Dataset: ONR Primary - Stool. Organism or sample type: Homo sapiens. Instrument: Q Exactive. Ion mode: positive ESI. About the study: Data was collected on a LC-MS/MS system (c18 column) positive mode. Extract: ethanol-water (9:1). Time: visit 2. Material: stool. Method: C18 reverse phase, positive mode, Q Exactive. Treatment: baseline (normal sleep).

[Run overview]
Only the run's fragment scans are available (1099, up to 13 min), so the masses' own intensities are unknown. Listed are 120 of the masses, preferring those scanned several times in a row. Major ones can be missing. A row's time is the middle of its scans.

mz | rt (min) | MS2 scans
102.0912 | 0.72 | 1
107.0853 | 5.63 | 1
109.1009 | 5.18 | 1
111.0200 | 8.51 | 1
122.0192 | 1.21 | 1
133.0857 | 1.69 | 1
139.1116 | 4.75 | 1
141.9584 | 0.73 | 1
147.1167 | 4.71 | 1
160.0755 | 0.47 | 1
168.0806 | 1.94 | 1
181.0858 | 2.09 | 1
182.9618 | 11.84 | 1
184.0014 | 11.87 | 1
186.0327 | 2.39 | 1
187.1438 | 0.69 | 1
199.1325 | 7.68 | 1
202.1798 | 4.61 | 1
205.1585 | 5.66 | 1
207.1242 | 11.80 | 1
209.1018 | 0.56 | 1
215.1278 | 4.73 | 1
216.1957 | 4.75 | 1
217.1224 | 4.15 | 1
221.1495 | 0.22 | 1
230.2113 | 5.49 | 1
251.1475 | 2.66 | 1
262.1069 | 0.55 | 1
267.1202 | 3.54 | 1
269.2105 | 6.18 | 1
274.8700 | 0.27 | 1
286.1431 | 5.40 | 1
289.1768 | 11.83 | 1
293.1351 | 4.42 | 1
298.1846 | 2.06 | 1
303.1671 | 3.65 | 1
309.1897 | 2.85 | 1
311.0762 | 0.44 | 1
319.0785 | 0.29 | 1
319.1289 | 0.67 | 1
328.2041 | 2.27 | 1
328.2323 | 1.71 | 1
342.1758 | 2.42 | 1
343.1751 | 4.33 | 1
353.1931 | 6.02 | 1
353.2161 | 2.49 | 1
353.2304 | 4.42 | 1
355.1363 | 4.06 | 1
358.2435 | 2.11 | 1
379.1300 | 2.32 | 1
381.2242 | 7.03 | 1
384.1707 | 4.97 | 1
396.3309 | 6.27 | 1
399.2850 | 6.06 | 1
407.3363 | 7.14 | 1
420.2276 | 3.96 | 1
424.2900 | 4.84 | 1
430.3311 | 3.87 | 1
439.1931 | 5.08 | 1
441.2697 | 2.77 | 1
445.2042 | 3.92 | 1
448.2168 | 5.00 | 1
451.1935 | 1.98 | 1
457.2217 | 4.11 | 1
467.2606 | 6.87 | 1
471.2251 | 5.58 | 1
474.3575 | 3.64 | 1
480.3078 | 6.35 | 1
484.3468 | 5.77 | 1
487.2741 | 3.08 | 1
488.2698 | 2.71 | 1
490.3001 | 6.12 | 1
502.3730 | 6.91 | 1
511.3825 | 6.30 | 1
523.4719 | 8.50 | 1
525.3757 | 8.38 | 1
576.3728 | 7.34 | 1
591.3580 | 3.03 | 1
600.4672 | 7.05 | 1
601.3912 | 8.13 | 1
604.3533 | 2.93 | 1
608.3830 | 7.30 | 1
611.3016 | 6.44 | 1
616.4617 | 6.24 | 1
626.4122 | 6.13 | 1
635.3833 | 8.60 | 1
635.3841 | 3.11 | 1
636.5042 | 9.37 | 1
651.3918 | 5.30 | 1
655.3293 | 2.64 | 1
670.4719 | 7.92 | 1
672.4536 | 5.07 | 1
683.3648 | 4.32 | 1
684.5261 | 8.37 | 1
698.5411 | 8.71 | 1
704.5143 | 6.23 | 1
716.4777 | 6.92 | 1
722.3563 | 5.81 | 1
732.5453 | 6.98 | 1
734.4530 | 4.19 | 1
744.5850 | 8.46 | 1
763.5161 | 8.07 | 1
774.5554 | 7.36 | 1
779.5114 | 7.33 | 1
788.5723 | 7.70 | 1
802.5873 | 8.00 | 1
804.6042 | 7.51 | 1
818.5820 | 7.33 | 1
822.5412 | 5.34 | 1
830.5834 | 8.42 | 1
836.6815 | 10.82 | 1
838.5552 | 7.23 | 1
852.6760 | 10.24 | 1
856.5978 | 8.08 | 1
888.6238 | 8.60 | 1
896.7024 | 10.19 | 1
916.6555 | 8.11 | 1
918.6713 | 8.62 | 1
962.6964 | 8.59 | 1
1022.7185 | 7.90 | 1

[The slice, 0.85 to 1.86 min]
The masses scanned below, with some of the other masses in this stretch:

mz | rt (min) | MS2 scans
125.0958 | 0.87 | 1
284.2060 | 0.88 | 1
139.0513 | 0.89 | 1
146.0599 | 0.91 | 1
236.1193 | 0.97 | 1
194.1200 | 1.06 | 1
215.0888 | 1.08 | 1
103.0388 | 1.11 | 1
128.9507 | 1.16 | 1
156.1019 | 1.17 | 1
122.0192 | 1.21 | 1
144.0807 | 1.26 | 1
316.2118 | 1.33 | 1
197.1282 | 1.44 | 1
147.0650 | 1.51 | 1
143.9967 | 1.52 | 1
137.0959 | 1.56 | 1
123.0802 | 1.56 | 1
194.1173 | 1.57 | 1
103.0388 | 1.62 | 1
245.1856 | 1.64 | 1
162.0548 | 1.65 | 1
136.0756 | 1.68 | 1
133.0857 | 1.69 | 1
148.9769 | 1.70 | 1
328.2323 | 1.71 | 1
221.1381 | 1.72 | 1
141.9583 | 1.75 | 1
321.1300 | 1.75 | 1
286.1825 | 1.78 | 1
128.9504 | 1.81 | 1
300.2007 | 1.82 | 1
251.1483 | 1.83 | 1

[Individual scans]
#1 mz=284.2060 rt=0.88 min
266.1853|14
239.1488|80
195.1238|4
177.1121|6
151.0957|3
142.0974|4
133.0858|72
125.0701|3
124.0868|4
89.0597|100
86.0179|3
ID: [M+NH4]+ of C12H26O6; best candidate, uncertain: 3,6,9,12,15-Pentaoxaheptadecan-1-ol, CCOCCOCCOCCOCCOCCO.
Assigned peaks: 89.0597: C4H9O2+; 239.1488: C10H23O6+
Possible structures for C12H26O6 [M+NH4]+ (probability): 3,6,9,12,15-Pentaoxaheptadecan-1-ol, CCOCCOCCOCCOCCOCCO: 0.54; other: 0.46

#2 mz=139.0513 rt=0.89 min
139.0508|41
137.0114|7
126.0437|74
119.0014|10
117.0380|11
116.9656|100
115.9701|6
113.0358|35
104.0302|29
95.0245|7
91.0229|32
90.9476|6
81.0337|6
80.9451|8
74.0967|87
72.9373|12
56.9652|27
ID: Low-mass fragments fit 95.0245 C4H3N2O+, 81.0337 C5H5O+. No formula scored well. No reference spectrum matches.

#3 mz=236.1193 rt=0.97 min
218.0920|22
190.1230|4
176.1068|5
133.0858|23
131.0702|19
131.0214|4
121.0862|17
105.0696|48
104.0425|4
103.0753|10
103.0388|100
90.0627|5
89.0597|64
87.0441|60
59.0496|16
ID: Low-mass fragments fit 105.0696 C8H9+. No formula scored well. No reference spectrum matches.

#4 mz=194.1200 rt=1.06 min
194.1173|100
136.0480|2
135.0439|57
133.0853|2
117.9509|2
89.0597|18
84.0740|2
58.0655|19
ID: C11H16NO2+; most likely C11H15NO2 as [M+H]+. No structure assigned.
Assigned peaks: 58.0655: C3H8N+; 135.0439: C8H7O2+; 194.1173: C11H16NO2+ (precursor)
Possible structures for C11H15NO2 [M+H]+ (probability): Butyl 4-aminobenzoate, CCCCOC(=O)c1ccc(N)cc1: 0.20; pentyl pyridine-4-carboxylate, CCCCCOC(=O)c1ccncc1: 0.04; other: 0.76

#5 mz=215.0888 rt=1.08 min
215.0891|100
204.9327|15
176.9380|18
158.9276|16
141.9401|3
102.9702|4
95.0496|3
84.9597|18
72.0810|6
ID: Low-mass fragments fit 72.0810 C4H10N+. No formula scored well. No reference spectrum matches.

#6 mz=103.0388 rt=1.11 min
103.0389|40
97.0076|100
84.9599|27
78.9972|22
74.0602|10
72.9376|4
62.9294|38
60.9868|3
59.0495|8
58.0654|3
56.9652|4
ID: C4H7O3+; most likely C4H6O3 as [M+H]+. No structure assigned. Much of the strong signal is not assigned to this ion.

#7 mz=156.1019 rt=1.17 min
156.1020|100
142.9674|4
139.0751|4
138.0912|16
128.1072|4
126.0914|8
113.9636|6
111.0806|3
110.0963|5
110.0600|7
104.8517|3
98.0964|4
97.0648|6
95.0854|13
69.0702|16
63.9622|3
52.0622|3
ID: Composition C8H14NO2+; not identified further.
Assigned peaks: 69.0702: C5H9+; 95.0854: C7H11+; 97.0648: C6H9O+; 98.0964: C6H12N+; 110.0600: C6H8NO+; 110.0963: C7H12N+; 111.0806: C7H11O+; 126.0914: C7H12NO+; 128.1072: C7H14NO+; 138.0912: C8H12NO+; 139.0751: C8H11O2+; 156.1020: C8H14NO2+ (precursor)

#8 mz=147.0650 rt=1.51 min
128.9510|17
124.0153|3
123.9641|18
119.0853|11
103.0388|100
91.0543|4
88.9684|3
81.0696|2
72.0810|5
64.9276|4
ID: Composition C6H11O4+; not identified further.
Assigned peaks: 103.0388: C4H7O3+

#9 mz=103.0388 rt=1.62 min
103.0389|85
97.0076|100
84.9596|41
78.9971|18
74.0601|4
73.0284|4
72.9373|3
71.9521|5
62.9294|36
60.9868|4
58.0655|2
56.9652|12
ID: C4H7O3+; most likely C4H6O3 as [M+H]+. No structure assigned. Much of the strong signal is not assigned to this ion.

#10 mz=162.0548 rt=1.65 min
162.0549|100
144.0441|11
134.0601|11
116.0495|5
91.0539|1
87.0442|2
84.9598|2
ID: C9H8NO2+; most likely C9H7NO2 as [M+H]+. No structure assigned.
Assigned peaks: 91.0539: C7H7+; 116.0495: C8H6N+; 134.0601: C8H8NO+; 144.0441: C9H6NO+; 162.0549: C9H8NO2+ (precursor)

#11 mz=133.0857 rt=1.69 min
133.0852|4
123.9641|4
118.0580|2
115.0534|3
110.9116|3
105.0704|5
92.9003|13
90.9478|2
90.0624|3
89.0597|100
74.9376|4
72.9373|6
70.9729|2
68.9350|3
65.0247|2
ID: Composition C6H13O3+; not identified further. May be an in-source fragment.
Assigned peaks: 89.0597: C4H9O2+

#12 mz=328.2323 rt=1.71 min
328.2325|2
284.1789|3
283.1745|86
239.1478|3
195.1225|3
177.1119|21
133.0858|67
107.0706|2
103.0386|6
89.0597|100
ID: [M+NH4]+ of C14H30O7; best candidate, uncertain: CCOCCOCCOCCOCCOCCOCCO.
Assigned peaks: 89.0597: C4H9O2+; 103.0386: C4H7O3+; 177.1119: C8H17O4+; 283.1745: C12H27O7+; 328.2325: C14H34NO7+ (precursor)
Possible structures for C14H30O7 [M+NH4]+ (probability): CCOCCOCCOCCOCCOCCOCCO: 0.63; other: 0.37

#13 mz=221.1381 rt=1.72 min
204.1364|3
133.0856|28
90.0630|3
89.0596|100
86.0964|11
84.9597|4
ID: Low-mass fragments fit 89.0596 C4H9O2+, 86.0964 C5H12N+. Often a marker: 89.0596 (polyethylene glycol unit); isomers are possible. No formula scored well. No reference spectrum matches.

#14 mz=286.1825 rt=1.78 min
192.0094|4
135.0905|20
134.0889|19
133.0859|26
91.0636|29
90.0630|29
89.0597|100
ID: Low-mass fragments fit 89.0597 C4H9O2+. Often a marker: 89.0597 (polyethylene glycol unit); isomers are possible. No formula scored well. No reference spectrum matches.

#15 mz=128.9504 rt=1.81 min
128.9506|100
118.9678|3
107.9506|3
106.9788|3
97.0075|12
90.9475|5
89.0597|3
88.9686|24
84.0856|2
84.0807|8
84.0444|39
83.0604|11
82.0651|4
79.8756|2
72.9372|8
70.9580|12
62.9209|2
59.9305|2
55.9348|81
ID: Likely inorganic or metal-containing ion.

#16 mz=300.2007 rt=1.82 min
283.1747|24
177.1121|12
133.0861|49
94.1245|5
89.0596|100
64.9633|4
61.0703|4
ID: Best structure, with high confidence: Hexaethylene glycol, OCCOCCOCCOCCOCCOCCO (C12H26O7, [M+NH4]+).
Assigned peaks: 89.0596: C4H9O2+ (*CCOCCO); 283.1747: C12H27O7+
Possible structures for C12H26O7 [M+NH4]+ (probability): Hexaethylene glycol, OCCOCCOCCOCCOCCOCCO: 0.93; other: 0.07

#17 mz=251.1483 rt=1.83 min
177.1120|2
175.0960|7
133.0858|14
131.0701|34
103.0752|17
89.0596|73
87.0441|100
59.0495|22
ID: C11H23O6+; most likely C11H22O6 as [M+H]+. No structure assigned.
Assigned peaks: 59.0495: C3H7O+; 87.0441: C4H7O2+; 89.0596: C4H9O2+; 103.0752: C5H11O2+; 131.0701: C6H11O3+; 175.0960: C8H15O4+
Possible structures for C11H22O6 [M+H]+ (probability): methyl 3-[2-[2-(2-methoxyethoxy)ethoxy]ethoxy]propanoate, COCCOCCOCCOCCC(=O)OC: 0.15; other: 0.85

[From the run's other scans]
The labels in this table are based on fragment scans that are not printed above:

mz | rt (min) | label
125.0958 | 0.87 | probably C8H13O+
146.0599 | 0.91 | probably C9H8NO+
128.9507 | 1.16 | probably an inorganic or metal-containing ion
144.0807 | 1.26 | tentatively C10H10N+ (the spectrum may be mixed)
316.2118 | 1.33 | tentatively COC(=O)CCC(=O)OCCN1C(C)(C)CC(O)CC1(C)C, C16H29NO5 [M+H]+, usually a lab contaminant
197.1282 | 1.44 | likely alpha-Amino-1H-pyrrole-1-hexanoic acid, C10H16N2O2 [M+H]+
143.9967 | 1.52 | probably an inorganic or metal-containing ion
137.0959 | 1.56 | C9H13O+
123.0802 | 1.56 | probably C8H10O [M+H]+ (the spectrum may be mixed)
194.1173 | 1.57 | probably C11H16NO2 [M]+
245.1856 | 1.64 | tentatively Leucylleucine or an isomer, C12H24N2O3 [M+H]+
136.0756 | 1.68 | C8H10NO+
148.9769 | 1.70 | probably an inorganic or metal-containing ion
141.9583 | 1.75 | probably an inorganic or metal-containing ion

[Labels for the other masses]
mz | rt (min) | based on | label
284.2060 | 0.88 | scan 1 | tentatively 3,6,9,12,15-Pentaoxaheptadecan-1-ol, C12H26O6 [M+NH4]+, usually a lab contaminant
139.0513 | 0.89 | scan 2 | unknown
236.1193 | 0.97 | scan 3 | unknown
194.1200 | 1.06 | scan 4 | probably C11H15NO2 [M+H]+
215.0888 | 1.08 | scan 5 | unknown
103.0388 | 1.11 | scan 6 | probably C4H6O3 [M+H]+ (the spectrum may be mixed)
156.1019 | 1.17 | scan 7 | C8H14NO2+
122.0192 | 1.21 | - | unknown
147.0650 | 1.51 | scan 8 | C6H11O4+
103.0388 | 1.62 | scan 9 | probably C4H6O3 [M+H]+ (the spectrum may be mixed)
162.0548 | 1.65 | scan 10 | probably C9H7NO2 [M+H]+
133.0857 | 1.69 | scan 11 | C6H13O3+
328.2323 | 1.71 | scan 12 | tentatively CCOCCOCCOCCOCCOCCOCCO, C14H30O7 [M+NH4]+, usually a lab contaminant
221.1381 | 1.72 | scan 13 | unknown
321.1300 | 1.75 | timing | probably [M+K]+ of the molecule that gives 300.2007 (Hexaethylene glycol), usually a lab contaminant
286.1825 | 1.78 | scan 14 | unknown
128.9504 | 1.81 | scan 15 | probably an inorganic or metal-containing ion
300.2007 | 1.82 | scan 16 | Hexaethylene glycol, C12H26O7 [M+NH4]+, usually a lab contaminant
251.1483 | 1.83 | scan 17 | probably C11H22O6 [M+H]+

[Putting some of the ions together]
- At 1.82 min, 2 masses probably come from one molecule, Hexaethylene glycol (C12H26O7), usually a lab contaminant: 300.2007 [M+NH4]+ and 321.1300 [M+K]+.